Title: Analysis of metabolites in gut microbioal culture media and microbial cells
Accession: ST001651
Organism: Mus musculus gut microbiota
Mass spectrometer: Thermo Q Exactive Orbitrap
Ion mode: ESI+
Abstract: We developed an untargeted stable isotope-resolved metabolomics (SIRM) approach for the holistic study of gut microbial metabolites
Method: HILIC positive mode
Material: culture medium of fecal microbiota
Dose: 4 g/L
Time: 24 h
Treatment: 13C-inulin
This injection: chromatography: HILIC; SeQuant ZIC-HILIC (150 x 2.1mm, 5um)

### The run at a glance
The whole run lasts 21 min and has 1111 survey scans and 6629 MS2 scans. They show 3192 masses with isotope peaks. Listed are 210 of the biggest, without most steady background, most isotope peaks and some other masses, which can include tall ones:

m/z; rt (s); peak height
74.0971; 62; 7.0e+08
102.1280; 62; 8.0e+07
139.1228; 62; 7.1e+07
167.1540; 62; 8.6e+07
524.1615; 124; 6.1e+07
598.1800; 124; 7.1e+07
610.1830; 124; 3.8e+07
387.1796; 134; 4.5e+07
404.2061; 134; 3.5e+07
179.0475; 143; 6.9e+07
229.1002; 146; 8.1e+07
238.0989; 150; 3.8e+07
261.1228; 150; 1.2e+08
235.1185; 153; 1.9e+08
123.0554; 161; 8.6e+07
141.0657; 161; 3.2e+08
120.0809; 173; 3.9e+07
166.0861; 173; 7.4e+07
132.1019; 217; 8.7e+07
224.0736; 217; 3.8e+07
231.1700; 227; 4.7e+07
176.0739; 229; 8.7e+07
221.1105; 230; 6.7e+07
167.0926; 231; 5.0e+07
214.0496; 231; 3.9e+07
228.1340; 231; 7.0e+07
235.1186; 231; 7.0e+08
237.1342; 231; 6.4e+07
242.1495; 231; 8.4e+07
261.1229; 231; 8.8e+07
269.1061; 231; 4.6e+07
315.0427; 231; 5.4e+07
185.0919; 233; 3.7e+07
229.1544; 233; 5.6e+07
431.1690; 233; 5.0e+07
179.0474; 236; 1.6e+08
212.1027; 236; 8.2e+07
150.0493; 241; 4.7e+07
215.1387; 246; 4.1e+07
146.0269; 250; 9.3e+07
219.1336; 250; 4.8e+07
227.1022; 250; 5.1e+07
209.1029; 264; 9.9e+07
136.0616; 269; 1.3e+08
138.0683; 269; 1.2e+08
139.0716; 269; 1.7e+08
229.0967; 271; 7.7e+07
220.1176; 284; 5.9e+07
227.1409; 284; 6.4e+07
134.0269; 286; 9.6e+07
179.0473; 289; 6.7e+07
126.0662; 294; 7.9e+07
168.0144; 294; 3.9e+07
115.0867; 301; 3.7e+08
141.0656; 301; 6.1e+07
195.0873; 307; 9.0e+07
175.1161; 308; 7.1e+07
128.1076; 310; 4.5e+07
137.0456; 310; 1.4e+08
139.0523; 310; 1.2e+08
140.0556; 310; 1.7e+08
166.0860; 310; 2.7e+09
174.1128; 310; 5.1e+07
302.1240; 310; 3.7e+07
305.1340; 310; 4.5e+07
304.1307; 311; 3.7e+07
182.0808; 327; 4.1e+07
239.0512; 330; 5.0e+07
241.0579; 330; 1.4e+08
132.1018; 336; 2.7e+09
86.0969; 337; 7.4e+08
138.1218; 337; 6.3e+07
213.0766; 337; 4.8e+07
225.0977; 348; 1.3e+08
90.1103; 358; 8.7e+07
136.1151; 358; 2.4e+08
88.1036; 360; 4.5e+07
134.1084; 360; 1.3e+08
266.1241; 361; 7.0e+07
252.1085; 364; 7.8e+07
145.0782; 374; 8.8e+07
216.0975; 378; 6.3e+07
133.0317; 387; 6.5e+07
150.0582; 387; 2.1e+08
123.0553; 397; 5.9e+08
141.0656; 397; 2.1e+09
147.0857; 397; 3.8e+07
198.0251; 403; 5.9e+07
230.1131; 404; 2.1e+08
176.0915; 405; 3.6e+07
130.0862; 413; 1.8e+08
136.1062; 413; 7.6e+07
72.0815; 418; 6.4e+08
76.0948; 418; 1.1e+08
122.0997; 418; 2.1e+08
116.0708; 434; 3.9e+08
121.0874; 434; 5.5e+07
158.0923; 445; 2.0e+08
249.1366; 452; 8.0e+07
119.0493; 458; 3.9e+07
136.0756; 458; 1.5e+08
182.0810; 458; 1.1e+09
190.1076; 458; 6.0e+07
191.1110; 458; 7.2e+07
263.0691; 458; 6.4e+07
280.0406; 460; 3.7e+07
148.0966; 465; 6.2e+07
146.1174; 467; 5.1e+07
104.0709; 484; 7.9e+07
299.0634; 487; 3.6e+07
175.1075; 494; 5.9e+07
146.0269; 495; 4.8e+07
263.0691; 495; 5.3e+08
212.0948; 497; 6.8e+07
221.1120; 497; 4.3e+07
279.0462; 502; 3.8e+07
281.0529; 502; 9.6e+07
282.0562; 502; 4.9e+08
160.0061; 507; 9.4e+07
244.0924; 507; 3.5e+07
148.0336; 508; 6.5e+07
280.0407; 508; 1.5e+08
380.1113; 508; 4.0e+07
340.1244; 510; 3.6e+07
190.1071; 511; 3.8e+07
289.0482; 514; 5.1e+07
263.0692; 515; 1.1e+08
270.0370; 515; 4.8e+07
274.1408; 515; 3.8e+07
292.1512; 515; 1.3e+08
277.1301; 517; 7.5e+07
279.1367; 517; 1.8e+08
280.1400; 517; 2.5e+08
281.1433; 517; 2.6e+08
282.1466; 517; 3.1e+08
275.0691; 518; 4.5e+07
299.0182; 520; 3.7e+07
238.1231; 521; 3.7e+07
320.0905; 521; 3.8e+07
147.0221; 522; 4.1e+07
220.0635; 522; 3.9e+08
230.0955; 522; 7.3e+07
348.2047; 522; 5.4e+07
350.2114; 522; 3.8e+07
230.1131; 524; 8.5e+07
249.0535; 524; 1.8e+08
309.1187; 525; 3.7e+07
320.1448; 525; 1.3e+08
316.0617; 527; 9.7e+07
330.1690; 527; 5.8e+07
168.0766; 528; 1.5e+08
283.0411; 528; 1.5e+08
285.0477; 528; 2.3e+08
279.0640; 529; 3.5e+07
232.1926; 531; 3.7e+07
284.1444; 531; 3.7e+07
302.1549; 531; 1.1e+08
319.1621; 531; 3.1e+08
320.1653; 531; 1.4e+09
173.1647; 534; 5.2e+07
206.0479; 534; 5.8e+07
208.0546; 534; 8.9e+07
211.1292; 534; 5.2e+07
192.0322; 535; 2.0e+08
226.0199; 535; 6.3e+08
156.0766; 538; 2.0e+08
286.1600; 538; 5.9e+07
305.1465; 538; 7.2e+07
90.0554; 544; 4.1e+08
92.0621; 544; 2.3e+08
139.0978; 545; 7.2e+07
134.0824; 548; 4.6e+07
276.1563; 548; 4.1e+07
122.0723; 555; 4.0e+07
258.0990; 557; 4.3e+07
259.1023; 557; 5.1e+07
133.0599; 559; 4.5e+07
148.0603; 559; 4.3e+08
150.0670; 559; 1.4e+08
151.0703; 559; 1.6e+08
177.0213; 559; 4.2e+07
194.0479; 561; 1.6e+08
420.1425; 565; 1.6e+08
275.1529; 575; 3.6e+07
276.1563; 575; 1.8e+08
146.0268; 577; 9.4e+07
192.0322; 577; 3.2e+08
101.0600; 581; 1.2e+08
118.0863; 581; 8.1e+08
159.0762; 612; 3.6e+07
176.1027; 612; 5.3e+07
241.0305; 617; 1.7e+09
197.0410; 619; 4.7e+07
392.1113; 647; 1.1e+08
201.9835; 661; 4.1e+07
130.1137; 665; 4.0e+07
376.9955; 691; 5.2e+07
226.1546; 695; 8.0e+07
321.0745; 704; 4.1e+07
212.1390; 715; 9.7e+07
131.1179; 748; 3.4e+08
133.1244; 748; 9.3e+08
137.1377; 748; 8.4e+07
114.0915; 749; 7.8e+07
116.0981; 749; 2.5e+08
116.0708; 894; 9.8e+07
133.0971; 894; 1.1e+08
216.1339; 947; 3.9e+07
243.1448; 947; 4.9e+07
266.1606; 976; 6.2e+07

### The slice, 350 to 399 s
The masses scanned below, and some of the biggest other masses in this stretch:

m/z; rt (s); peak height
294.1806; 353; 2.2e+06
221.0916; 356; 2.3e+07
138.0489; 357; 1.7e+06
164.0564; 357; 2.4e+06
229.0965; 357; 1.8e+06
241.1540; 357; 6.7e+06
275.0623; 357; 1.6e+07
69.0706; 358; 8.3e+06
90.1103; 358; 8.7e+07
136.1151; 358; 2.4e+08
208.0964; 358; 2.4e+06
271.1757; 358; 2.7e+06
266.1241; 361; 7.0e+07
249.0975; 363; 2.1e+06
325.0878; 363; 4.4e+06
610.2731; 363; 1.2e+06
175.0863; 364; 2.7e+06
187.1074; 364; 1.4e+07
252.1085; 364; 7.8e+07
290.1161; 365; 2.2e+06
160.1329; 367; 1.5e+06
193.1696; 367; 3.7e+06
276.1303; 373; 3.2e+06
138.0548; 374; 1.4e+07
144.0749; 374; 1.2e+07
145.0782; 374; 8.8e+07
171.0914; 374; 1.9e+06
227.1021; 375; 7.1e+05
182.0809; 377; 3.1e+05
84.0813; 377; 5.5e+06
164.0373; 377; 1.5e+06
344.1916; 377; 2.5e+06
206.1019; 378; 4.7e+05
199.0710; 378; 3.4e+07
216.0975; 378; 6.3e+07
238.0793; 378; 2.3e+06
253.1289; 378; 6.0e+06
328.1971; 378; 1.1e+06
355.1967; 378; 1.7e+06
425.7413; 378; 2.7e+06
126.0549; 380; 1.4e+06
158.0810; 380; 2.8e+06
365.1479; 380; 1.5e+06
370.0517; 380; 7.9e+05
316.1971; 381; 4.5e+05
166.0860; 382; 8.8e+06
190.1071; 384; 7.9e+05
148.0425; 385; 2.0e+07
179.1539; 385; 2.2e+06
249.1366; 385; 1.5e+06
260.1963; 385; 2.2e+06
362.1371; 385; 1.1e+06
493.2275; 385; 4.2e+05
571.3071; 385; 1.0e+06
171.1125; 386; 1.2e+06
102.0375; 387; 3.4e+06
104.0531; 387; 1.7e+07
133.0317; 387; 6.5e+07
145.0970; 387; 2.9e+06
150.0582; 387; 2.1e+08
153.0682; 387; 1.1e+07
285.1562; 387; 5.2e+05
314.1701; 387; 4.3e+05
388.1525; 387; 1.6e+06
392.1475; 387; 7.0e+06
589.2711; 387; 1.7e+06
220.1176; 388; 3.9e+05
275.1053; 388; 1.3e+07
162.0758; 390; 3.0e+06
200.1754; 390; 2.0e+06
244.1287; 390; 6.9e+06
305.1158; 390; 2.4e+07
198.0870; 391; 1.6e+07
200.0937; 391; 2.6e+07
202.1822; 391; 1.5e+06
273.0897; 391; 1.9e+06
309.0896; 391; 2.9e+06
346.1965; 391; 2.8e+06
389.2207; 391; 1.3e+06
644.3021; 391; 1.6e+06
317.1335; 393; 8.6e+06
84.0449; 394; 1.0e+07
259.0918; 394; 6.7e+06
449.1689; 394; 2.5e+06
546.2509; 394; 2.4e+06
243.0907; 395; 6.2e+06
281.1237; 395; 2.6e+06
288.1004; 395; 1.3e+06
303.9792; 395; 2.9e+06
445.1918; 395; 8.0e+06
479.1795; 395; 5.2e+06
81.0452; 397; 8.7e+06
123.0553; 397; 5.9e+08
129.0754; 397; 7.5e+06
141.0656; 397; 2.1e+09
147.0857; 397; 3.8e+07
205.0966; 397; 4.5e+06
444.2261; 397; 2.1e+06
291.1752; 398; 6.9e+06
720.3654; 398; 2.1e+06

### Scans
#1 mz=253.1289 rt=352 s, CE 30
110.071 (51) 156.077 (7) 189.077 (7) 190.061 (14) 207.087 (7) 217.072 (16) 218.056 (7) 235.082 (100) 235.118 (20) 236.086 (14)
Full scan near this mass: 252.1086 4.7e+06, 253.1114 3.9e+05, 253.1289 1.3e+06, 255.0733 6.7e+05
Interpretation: Ion formula C11H17N4O3+; adduct and structure open. This scan alone may not settle the call.

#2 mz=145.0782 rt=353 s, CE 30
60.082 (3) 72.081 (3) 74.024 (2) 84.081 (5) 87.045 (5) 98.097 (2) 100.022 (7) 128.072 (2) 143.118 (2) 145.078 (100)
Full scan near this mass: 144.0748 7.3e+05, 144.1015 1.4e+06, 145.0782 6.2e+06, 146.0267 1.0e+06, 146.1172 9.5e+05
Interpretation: Low-mass fragments fit 98.097 C6H12N+, 84.081 C5H10N+, 72.081 C4H10N+. Commonly read as 84.081 (lysine or pipecolate immonium), though other structures fit. No confident formula. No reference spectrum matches.

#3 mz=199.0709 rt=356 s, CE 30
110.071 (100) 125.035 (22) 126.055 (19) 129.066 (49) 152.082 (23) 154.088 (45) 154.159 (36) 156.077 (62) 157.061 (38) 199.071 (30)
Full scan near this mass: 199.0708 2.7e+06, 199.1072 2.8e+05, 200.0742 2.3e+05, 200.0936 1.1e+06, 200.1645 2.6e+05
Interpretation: Ion formula C8H11N2O4+; adduct and structure open.

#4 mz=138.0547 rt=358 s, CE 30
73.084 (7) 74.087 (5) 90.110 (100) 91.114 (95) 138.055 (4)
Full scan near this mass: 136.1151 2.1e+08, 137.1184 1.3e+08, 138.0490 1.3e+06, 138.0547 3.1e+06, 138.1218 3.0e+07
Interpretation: Best ion formula, uncertain: C7H8NO2+. Some main peaks are unassigned, so the spectrum may be mixed. The spectrum may be mixed.

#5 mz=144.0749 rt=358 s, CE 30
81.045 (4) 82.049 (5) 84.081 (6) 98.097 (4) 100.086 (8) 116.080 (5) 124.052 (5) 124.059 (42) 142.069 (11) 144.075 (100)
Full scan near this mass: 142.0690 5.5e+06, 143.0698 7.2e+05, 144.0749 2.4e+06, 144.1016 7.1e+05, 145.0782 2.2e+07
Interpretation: Mass differences fit CO to 116.080, CO2 to 100.086. No confident formula. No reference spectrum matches.

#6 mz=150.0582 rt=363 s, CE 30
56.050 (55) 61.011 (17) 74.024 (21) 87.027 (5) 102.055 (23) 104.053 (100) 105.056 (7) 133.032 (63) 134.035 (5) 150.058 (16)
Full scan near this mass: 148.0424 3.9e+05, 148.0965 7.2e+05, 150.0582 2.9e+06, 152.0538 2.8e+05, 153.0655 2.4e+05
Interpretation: Neutral formula C5H11NO2S ([M+H]+); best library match Methionine, SMILES CSCCC(N)C(=O)O. (Organic acids and derivatives > Carboxylic acids and derivatives).
Peak assignments: 56.050: C3H6N+; 61.011: C2H5S+; 74.024: C2H4NO2+; 87.027: C4H7S+; 102.055: C4H8NO2+; 104.053: C4H10NS+; 133.032: C5H9O2S+; 150.058: C5H12NO2S+ precursor

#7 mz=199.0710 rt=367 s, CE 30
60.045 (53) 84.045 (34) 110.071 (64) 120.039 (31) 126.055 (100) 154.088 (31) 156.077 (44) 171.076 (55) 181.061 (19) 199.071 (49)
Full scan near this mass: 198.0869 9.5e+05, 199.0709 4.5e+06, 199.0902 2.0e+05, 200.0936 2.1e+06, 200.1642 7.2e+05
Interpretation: Ion formula C8H11N2O4+; adduct and structure open. Confidence 1.00.
Peak assignments: 60.045: C2H6NO+; 84.045: C4H6NO+; 126.055: C6H8NO2+; 171.076: C7H11N2O3+; 181.061: C8H9N2O3+; 199.071: C8H11N2O4+ precursor

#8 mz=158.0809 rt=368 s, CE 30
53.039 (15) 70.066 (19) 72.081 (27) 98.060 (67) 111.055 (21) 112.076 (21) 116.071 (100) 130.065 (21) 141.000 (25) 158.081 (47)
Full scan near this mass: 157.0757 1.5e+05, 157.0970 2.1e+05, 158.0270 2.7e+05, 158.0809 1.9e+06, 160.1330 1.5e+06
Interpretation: Ion formula C7H12NO3+; adduct and structure open. Confidence 0.98.
Peak assignments: 53.039: C4H5+; 70.066: C4H8N+; 72.081: C4H10N+; 98.060: C5H8NO+; 112.076: C6H10NO+; 116.071: C5H10NO2+; 158.081: C7H12NO3+ precursor

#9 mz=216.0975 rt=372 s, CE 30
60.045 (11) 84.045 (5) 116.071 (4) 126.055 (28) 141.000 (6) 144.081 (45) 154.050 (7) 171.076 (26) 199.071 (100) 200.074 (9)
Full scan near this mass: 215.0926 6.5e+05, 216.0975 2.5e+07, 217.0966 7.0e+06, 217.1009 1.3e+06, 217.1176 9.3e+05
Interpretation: Ion formula C8H14N3O4+; adduct and structure open. Confidence 1.00. Class: Carboxylic acids and derivatives.
Peak assignments: 60.045: C2H6NO+; 84.045: C4H6NO+; 116.071: C5H10NO2+; 126.055: C6H8NO2+; 154.050: C7H8NO3+; 171.076: C7H11N2O3+; 199.071: C8H11N2O4+

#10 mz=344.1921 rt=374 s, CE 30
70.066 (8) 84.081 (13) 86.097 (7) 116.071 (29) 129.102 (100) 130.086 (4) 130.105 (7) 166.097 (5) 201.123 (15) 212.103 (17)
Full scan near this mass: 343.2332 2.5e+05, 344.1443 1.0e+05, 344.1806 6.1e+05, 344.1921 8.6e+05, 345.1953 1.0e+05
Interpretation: Low-mass fragments fit 129.102 C6H13N2O+, 116.071 C5H10NO2+, 86.097 C5H12N+, 84.081 C5H10N+, 70.066 C4H8N+. Tentative formulas, best first: C14H26N5O5+ 0.37. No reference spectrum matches.

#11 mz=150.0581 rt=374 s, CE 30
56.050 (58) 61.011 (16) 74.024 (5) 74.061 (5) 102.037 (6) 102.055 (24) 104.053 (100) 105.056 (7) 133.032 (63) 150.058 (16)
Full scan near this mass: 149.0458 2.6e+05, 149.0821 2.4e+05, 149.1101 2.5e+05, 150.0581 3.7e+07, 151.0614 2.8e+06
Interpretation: C5H11NO2S, seen as [M+H]+. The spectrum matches Methionine, CSCCC(N)C(=O)O (MSI level 2). Compound class: Organic acids and derivatives / Carboxylic acids and derivatives.
Peak assignments: 56.050: C3H6N+; 61.011: C2H5S+; 74.024: C2H4NO2+; 74.061: C3H8NO+; 102.055: C4H8NO2+; 104.053: C4H10NS+; 133.032: C5H9O2S+; 150.058: C5H12NO2S+ precursor

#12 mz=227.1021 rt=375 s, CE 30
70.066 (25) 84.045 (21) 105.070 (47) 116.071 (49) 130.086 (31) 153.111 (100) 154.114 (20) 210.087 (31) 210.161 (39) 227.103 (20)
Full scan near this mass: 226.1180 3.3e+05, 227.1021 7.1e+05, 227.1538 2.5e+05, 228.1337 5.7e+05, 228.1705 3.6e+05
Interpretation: Best ion formula, uncertain: C10H15N2O4+.

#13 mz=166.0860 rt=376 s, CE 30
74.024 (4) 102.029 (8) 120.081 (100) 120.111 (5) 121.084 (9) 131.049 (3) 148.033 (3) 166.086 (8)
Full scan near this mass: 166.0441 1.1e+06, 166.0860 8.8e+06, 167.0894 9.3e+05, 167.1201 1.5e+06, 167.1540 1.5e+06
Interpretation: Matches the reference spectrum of Phenylalanine. Formula C9H11NO2, ion [M+H]+, structure NC(Cc1ccccc1)C(=O)O. Belongs to Organic acids and derivatives / Carboxylic acids and derivatives.
Peak assignments: 120.081: C8H10N+; 131.049: C9H7O+; 166.086: C9H12NO2+ precursor

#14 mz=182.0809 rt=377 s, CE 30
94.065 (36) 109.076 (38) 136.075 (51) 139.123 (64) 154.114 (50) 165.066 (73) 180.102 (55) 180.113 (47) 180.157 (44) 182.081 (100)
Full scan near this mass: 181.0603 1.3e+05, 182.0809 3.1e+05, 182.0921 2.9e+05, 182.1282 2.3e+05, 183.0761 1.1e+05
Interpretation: Best ion formula, uncertain: C9H12NO3+. The spectrum may be mixed.

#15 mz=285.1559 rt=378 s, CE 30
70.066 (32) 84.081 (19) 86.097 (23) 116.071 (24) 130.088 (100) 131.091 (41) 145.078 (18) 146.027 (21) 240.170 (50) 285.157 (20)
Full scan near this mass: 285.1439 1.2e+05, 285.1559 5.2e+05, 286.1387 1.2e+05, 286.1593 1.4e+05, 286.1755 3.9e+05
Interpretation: Low-mass fragments fit 116.071 C5H10NO2+, 86.097 C5H12N+, 84.081 C5H10N+, 70.066 C4H8N+. Commonly read as 86.097 (leucine or isoleucine immonium), 84.081 (lysine or pipecolate immonium), 70.066 (proline immonium), though other structures fit. No confident formula. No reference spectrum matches.

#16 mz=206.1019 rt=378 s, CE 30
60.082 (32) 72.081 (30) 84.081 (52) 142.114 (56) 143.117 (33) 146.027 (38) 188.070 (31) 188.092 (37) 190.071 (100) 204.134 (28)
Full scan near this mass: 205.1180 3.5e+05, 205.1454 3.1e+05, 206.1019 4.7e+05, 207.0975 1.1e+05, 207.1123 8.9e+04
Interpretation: Ion formula C8H16NO5+; adduct and structure open. Confidence 0.93.
Peak assignments: 60.082: C3H10N+; 72.081: C4H10N+; 84.081: C5H10N+; 188.092: C8H14NO4+; 190.071: C7H12NO5+

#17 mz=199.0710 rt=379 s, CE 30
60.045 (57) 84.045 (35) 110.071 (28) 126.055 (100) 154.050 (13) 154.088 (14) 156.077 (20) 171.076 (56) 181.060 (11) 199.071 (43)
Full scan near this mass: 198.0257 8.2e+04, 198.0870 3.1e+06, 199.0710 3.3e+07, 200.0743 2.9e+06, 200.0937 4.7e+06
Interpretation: Comes out with scan 9, and the two masses fit one molecule, C8H13N3O4, as [M+H]+ there and [M+H-NH3]+ here. The ion is then C8H11N2O4+.
Peak assignments: 60.045: C2H6NO+; 84.045: C4H6NO+; 126.055: C6H8NO2+; 154.050: C7H8NO3+; 171.076: C7H11N2O3+; 181.060: C8H9N2O3+; 199.071: C8H11N2O4+ precursor

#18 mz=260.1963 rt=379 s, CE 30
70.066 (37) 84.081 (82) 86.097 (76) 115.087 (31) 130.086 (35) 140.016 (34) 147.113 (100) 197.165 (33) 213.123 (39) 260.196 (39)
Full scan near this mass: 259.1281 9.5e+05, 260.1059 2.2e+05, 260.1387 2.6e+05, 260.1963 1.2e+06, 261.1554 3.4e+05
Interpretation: Ion C12H26N3O3+, likely [M+H]+ of C12H25N3O3; structure open. Confidence 0.99. Class: Carboxylic acids and derivatives.
Peak assignments: 70.066: C4H8N+; 84.081: C5H10N+; 86.097: C5H12N+; 115.087: C5H11N2O+; 130.086: C6H12NO2+; 147.113: C6H15N2O2+; 197.165: C11H21N2O+; 260.196: C12H26N3O3+ precursor

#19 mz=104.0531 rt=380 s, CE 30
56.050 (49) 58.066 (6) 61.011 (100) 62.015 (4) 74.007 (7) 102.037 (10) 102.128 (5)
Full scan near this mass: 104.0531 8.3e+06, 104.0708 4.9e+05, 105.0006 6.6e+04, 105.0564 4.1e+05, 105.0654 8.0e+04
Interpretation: This mass peaks at the same time as that of scan 6, which has this ion among its fragments, so it may be a piece formed before the scan. Without that clue: Ion C4H10NS+, likely [M+H]+ of C4H9NS; structure open. Confidence 1.00.
Peak assignments: 56.050: C3H6N+; 58.066: C3H8N+; 61.011: C2H5S+; 74.007: C2H4NS+

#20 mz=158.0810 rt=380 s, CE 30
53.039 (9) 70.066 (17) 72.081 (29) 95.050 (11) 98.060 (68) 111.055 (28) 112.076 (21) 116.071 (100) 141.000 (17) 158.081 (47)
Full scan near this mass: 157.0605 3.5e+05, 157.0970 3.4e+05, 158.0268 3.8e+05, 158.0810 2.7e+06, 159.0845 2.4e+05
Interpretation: Ion C7H12NO3+, likely [M+H]+ of C7H11NO3; structure open. Confidence 0.95.
Peak assignments: 53.039: C4H5+; 70.066: C4H8N+; 72.081: C4H10N+; 95.050: C6H7O+; 98.060: C5H8NO+; 112.076: C6H10NO+; 116.071: C5H10NO2+; 158.081: C7H12NO3+ precursor

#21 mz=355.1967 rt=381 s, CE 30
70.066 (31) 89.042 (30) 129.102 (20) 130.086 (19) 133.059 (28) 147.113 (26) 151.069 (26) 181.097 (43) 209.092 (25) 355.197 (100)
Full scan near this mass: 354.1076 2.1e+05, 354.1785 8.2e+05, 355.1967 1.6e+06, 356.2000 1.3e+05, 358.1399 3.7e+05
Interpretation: [M+H]+ of C16H26N4O5; probably PyroGlu-Pro-Lys, NCCCCC(NC(=O)C1CCCN1C(=O)C1CCC(=O)N1)C(=O)O or a near isomer. Confidence 0.75.
Peak assignments: 70.066: C4H8N+; 129.102: C6H13N2O+; 130.086: C6H12NO2+; 147.113: C6H15N2O2+; 181.097: C9H13N2O2+; 209.092: C10H13N2O3+; 355.197: C16H27N4O5+ precursor
Chance of each structure for C16H26N4O5 [M+H]+: PyroGlu-Pro-Lys, NCCCCC(NC(=O)C1CCCN1C(=O)C1CCC(=O)N1)C(=O)O 0.43; C=CC(=O)NCC(=O)N1CCCC1C(=O)NC(CCCCN)C(=O)O (in silico) 0.03; C=C(NC(C)=O)C(=O)N1CCCC1C(=O)NC(CCCCN)C(=O)O (in silico) 0.03; none of these 0.51

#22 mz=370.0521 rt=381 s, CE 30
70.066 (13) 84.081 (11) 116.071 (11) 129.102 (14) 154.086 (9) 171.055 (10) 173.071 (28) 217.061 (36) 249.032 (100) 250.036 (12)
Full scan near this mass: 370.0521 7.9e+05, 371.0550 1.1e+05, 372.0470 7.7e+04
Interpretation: Best ion formula, uncertain: C14H16N3O5S2+. Confidence 0.58.
Peak assignments: 70.066: C4H8N+; 84.081: C5H10N+; 116.071: C5H10NO2+; 154.086: C8H12NO2+; 171.055: C10H7N2O+; 173.071: C10H9N2O+; 217.061: C11H9N2O3+; 249.032: C11H9N2O3S+

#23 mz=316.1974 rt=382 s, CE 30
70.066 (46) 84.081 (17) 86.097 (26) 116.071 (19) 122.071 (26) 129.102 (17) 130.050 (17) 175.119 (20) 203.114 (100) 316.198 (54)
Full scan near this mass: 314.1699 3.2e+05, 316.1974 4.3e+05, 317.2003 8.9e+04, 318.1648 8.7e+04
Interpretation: Best ion formula, uncertain: C13H26N5O4+. Confidence 0.84. Class: Carboxylic acids and derivatives.
Peak assignments: 70.066: C4H8N+; 84.081: C5H10N+; 86.097: C5H12N+; 116.071: C5H10NO2+; 122.071: C6H8N3+; 129.102: C6H13N2O+; 130.050: C5H8NO3+; 175.119: C6H15N4O2+; 203.114: C7H15N4O3+; 316.198: C13H26N5O4+ precursor

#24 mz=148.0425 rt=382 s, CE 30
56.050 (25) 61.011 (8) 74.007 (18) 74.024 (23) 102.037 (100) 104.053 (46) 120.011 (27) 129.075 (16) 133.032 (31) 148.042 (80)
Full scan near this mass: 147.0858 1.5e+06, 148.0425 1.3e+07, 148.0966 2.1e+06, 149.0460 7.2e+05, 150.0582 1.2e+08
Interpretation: Ion formula C5H10NO2S+; adduct and structure open. Confidence 0.98.
Peak assignments: 56.050: C3H6N+; 61.011: C2H5S+; 74.007: C2H4NS+; 74.024: C2H4NO2+; 102.037: C4H8NS+; 104.053: C4H10NS+; 120.011: C3H6NO2S+; 148.042: C5H10NO2S+ precursor

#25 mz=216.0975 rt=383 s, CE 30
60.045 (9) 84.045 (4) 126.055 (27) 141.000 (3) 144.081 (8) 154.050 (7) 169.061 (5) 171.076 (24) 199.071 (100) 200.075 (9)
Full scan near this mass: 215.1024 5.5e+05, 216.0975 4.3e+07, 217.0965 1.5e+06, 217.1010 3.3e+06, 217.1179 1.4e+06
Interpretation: Ion formula C8H14N3O4+; adduct and structure open. Confidence 1.00. Class: Carboxylic acids and derivatives.
Peak assignments: 60.045: C2H6NO+; 84.045: C4H6NO+; 126.055: C6H8NO2+; 154.050: C7H8NO3+; 169.061: C7H9N2O3+; 171.076: C7H11N2O3+; 199.071: C8H11N2O4+

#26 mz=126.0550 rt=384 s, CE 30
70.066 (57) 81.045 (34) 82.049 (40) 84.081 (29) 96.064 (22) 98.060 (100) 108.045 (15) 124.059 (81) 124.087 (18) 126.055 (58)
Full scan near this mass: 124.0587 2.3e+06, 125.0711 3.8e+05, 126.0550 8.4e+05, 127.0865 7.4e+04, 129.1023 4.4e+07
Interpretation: This mass peaks at the same time as that of scan 3, which has this ion among its fragments, so it may be a piece formed before the scan. Without that clue: Ion formula C6H8NO2+; adduct and structure open.

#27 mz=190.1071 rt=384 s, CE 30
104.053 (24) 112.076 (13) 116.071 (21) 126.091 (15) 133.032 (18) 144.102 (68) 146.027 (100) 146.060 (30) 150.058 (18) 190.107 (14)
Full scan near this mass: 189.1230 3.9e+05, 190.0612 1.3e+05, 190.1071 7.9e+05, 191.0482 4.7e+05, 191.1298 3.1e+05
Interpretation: Ion formula C8H16NO4+; adduct and structure open. Some main peaks are unassigned, so the spectrum may be mixed.

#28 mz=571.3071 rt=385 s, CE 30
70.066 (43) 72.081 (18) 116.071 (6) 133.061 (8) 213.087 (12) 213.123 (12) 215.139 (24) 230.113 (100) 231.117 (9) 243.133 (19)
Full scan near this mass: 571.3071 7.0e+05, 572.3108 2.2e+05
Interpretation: Low-mass fragments fit 116.071 C5H10NO2+, 72.081 C4H10N+, 70.066 C4H8N+. Commonly read as 70.066 (proline immonium), though other structures fit. Tentative formulas, best first: C27H48N4O5PS+ 0.31. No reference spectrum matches.

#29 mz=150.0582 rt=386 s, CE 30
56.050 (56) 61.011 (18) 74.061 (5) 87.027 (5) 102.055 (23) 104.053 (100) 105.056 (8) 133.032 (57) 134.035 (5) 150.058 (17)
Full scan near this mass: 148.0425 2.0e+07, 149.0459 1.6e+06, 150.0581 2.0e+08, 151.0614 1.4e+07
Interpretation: C5H11NO2S, seen as [M+H]+. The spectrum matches Methionine, C(N)(CCSC)C(=O)O (MSI level 2). Belongs to Organic acids and derivatives / Carboxylic acids and derivatives.
Peak assignments: 56.050: C3H6N+; 61.011: C2H5S+; 74.061: C3H8NO+; 87.027: C4H7S+; 102.055: C4H8NO2+; 104.053: C4H10NS+; 133.032: C5H9O2S+; 150.058: C5H12NO2S+ precursor

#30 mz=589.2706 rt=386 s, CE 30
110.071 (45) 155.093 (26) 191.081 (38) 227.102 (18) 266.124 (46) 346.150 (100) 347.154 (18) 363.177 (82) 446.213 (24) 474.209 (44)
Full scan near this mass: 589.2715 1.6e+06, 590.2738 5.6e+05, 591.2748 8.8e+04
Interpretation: Ion C26H37N8O8+, likely [M+H]+ of C26H36N8O8; structure open. Confidence 0.83.
Peak assignments: 110.071: C5H8N3+; 155.093: C6H11N4O+; 191.081: C10H11N2O2+; 227.102: C10H15N2O4+; 446.213: C20H28N7O5+; 474.209: C21H28N7O6+
Chance of each structure for C26H36N8O8 [M+H]+: NC(=O)CCC(NC(=O)C(Cc1cnc[nH]1)NC(=O)C1CCCN1C(=O)C1CCC(=O)N1)C(=O)N1CCCC1C(=O)O (in silico) 0.14; none of these 0.86

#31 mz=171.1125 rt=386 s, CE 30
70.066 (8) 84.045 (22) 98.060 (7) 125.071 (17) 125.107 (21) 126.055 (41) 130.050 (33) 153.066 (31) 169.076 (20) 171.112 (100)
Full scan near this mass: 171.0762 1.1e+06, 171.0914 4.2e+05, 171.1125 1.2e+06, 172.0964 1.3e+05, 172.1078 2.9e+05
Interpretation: Ion formula C8H15N2O2+; adduct and structure open. Confidence 0.99.
Peak assignments: 70.066: C4H8N+; 84.045: C4H6NO+; 98.060: C5H8NO+; 125.071: C6H9N2O+; 125.107: C7H13N2+; 126.055: C6H8NO2+; 171.112: C8H15N2O2+ precursor

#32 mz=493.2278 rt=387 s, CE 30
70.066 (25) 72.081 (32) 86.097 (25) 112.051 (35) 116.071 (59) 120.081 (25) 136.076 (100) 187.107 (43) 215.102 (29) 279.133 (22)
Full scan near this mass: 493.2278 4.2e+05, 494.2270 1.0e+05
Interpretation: Best ion formula, uncertain: C23H33N4O8+. Confidence 0.58.
Peak assignments: 70.066: C4H8N+; 72.081: C4H10N+; 86.097: C5H12N+; 112.051: C4H6N3O+; 116.071: C5H10NO2+; 120.081: C8H10N+; 136.076: C8H10NO+; 187.107: C8H15N2O3+; 215.102: C9H15N2O4+; 279.133: C14H19N2O4+

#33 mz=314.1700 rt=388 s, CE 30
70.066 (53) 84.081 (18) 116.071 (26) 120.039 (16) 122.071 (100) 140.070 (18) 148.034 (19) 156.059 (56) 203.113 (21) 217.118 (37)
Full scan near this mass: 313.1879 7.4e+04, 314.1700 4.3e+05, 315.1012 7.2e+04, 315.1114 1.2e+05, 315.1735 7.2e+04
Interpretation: Low-mass fragments fit 140.070 C7H10NO2+, 122.071 C6H8N3+, 116.071 C5H10NO2+, 84.081 C5H10N+, 70.066 C4H8N+. Commonly read as 84.081 (lysine or pipecolate immonium), 70.066 (proline immonium), though other structures fit. No confident formula. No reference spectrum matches.

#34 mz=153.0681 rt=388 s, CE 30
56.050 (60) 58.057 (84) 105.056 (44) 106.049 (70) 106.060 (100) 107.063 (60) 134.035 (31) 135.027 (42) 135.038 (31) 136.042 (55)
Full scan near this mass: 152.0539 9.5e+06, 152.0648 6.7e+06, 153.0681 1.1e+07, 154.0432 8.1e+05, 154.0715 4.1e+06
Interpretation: Mass differences fit NH3 to 136.042, CH2O2 to 107.063. No confident formula. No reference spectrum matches.

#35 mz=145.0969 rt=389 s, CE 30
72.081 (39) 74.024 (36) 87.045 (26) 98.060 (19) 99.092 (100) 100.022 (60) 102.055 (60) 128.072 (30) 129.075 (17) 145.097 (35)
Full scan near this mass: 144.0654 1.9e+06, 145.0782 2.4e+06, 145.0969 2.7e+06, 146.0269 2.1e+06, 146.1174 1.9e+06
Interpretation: Ion C6H13N2O2+, likely [M+H]+ of C6H12N2O2; structure open. Confidence 0.91. Class: Carboxylic acids and derivatives.
Peak assignments: 72.081: C4H10N+; 74.024: C2H4NO2+; 87.045: C4H7O2+; 98.060: C5H8NO+; 99.092: C5H11N2+; 102.055: C4H8NO2+; 145.097: C6H13N2O2+ precursor

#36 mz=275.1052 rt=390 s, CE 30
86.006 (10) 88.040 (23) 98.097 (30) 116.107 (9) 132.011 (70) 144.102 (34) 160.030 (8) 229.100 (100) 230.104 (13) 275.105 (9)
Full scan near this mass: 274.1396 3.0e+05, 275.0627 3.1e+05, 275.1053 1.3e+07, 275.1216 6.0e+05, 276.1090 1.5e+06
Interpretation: Best ion formula, uncertain: C11H19N2O4S+. This ion alone may not settle the call. Confidence 0.83.
Peak assignments: 86.006: C3H4NS+; 88.040: C3H6NO2+; 98.097: C6H12N+; 116.107: C6H14NO+; 132.011: C4H6NO2S+; 144.102: C7H14NO2+; 229.100: C10H17N2O2S+; 275.105: C11H19N2O4S+ precursor

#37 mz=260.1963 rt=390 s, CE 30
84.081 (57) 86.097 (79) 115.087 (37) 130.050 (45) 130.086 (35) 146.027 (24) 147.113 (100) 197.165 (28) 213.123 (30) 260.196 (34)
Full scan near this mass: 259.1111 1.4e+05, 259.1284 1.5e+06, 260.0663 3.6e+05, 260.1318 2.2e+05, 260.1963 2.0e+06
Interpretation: Ion C12H26N3O3+, likely [M+H]+ of C12H25N3O3; structure open. Confidence 0.98. Class: Carboxylic acids and derivatives.
Peak assignments: 84.081: C5H10N+; 86.097: C5H12N+; 115.087: C5H11N2O+; 130.050: C5H8NO3+; 130.086: C6H12NO2+; 147.113: C6H15N2O2+; 197.165: C11H21N2O+; 260.196: C12H26N3O3+ precursor

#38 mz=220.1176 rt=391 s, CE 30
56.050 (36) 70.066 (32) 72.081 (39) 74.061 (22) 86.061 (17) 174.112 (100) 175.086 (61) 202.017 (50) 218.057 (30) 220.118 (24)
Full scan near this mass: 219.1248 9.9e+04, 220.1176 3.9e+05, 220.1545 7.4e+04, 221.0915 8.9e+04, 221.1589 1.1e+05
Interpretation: Ion C9H18NO5+, likely [M+H]+ of C9H17NO5; structure open. Confidence 0.98. Class: Carboxylic acids and derivatives.
Peak assignments: 56.050: C3H6N+; 70.066: C4H8N+; 72.081: C4H10N+; 74.061: C3H8NO+; 86.061: C4H8NO+; 174.112: C8H16NO3+; 220.118: C9H18NO5+ precursor
Chance of each structure for C9H17NO5 [M+H]+: CC(C)C(NC(C(=O)O)C(C)O)C(=O)O 0.20; none of these 0.80

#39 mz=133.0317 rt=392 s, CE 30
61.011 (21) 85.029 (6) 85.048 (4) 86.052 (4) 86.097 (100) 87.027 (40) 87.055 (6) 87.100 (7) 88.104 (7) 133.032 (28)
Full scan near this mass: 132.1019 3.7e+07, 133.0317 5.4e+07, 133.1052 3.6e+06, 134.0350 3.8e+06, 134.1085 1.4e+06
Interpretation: This mass peaks at the same time as that of scan 6, and together they fit one molecule, C5H11NO2S, as [M+H]+ there and [M+H-NH3]+ here. Without that clue: Mass differences fit CH2O2 to 87.027. Low-mass fragments fit 87.055 C3H7N2O+, 85.029 C4H5O2+. No confident formula. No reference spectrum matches.

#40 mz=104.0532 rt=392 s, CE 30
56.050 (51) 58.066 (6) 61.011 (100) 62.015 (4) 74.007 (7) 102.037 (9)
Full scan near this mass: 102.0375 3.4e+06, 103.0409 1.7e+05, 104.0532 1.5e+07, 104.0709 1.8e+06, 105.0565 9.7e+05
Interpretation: This mass peaks at the same time as that of scan 6, which has this ion among its fragments, so it may be a piece formed before the scan. Without that clue: Ion C4H10NS+, likely [M+H]+ of C4H9NS; structure open. Confidence 1.00.
Peak assignments: 56.050: C3H6N+; 58.066: C3H8N+; 61.011: C2H5S+; 74.007: C2H4NS+

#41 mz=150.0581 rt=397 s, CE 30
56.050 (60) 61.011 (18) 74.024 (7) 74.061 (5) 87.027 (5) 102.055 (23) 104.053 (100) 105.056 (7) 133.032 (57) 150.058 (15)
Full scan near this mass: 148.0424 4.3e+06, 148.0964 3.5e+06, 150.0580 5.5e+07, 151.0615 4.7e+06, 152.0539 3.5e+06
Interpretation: Putatively Methionine (C5H11NO2S, [M+H]+): CSCCC(N)C(=O)O. Class: Organic acids and derivatives / Carboxylic acids and derivatives.
Peak assignments: 56.050: C3H6N+; 61.011: C2H5S+; 74.024: C2H4NO2+; 74.061: C3H8NO+; 87.027: C4H7S+; 102.055: C4H8NO2+; 104.053: C4H10NS+; 133.032: C5H9O2S+; 150.058: C5H12NO2S+ precursor

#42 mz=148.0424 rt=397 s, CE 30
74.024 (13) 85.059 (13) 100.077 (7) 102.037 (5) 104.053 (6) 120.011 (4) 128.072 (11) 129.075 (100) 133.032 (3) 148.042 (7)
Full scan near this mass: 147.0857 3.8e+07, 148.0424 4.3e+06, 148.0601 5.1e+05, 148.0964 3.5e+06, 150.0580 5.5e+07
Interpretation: Ion formula C5H10NO2S+; adduct and structure open. This scan alone may not settle the call. Some main peaks are unassigned, so the spectrum may be mixed.

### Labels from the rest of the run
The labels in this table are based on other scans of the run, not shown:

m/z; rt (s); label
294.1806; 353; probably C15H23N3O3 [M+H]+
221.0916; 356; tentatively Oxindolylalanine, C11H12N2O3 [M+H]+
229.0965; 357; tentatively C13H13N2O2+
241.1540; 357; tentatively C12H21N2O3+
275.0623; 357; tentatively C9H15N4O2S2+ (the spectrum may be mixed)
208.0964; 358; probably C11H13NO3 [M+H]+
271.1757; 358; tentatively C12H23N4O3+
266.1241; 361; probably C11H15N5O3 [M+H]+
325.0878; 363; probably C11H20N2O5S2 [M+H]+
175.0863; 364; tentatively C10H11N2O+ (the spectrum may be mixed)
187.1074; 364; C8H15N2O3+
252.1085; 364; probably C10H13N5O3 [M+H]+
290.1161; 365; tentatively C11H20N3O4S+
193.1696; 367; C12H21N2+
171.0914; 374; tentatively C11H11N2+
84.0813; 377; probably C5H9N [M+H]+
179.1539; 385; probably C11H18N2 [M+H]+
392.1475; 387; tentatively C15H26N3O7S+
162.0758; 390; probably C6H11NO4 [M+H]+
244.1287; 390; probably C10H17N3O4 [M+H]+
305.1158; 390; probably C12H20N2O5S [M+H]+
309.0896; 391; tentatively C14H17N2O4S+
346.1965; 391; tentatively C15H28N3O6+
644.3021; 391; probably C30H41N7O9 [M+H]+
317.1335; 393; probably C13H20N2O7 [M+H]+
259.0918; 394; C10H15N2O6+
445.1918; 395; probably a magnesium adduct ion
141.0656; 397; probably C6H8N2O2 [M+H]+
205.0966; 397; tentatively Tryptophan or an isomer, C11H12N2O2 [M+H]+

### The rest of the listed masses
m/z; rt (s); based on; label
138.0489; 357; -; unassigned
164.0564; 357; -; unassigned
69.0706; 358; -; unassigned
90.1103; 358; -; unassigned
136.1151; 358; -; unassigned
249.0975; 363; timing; probably [M+H-NH3]+ of the molecule that gives 266.1241 (C11H15N5O3)
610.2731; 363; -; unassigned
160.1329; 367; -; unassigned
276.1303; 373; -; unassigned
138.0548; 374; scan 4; tentatively C7H8NO2+ (the spectrum may be mixed)
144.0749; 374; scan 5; unassigned
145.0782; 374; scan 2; unassigned
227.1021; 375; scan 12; tentatively C10H15N2O4+
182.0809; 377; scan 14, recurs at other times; tentatively C9H12NO3+ (the spectrum may be mixed) (perhaps background, or a peak's tail)
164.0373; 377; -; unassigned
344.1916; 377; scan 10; unassigned
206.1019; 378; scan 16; C8H16NO5+
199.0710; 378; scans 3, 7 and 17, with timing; probably [M+H-NH3]+ of the molecule that gives 216.0975 (C8H13N3O4)
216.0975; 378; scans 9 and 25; C8H14N3O4+, which with 238.0793, 199.0710 and 126.0549 fits [M+H]+ of C8H13N3O4
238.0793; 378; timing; probably [M+Na]+ of the molecule that gives 216.0975 (C8H13N3O4)
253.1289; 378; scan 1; probably C11H17N4O3+
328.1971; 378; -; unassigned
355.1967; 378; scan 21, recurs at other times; likely PyroGlu-Pro-Lys or an isomer, C16H26N4O5 [M+H]+ (perhaps background, or a peak's tail)
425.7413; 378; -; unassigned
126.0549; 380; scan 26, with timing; C6H8NO2+, probably an in-source fragment of the molecule that gives 216.0975 (C8H13N3O4)
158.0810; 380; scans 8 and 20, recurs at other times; probably C7H11NO3 [M+H]+ (perhaps background, or a peak's tail)
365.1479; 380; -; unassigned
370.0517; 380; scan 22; tentatively C14H16N3O5S2+
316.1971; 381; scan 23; tentatively C13H26N5O4+
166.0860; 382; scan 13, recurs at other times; putatively Phenylalanine, C9H11NO2 [M+H]+ (perhaps background, or a peak's tail)
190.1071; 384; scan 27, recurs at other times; probably C8H16NO4+ (the spectrum may be mixed) (perhaps background, or a peak's tail)
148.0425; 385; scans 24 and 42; C5H10NO2S+
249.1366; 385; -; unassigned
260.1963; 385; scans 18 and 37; probably C12H25N3O3 [M+H]+
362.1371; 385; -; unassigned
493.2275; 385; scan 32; tentatively C23H33N4O8+
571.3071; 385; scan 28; unassigned
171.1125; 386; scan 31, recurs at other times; C8H15N2O2+ (perhaps background, or a peak's tail)
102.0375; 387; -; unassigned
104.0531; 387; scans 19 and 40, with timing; C4H10NS+, probably an in-source fragment of the molecule that gives 150.0582 (putatively Methionine)
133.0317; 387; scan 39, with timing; probably [M+H-NH3]+ of the molecule that gives 150.0582 (putatively Methionine)
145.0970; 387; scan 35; probably C6H12N2O2 [M+H]+
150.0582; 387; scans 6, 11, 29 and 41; putatively Methionine, C5H11NO2S [M+H]+
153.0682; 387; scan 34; unassigned
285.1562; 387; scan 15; unassigned
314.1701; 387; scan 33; unassigned
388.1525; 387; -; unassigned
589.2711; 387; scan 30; probably C26H36N8O8 [M+H]+
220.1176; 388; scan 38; probably C9H17NO5 [M+H]+
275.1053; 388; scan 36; tentatively C11H19N2O4S+
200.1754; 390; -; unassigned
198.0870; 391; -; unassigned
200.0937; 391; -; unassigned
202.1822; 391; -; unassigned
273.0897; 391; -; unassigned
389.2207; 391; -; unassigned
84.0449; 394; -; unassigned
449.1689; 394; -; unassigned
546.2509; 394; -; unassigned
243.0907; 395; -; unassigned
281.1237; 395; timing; probably [2M+H]+ of the molecule that gives 141.0656 (C6H8N2O2)
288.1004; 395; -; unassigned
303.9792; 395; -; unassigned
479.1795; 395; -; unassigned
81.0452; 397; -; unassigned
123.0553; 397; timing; probably [M+H-H2O]+ of the molecule that gives 141.0656 (C6H8N2O2)
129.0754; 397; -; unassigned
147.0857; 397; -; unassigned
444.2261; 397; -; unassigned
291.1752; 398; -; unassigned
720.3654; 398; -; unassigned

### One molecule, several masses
- At 361 s, 2 masses probably come from one molecule, C11H15N5O3: 266.1241 [M+H]+ and 249.0975 [M+H-NH3]+.
- At 378 s, 4 masses probably come from one molecule, C8H13N3O4: 216.0975 [M+H]+, 238.0793 [M+Na]+, 199.0710 [M+H-NH3]+ and 126.0549 fragment.
- At 387 s, 3 masses probably come from one molecule, putatively Methionine (C5H11NO2S): 150.0582 [M+H]+, 133.0317 [M+H-NH3]+ and 104.0531 fragment.
- At 397 s, 3 masses probably come from one molecule, C6H8N2O2: 141.0656 [M+H]+, 123.0553 [M+H-H2O]+ and 281.1237 [2M+H]+.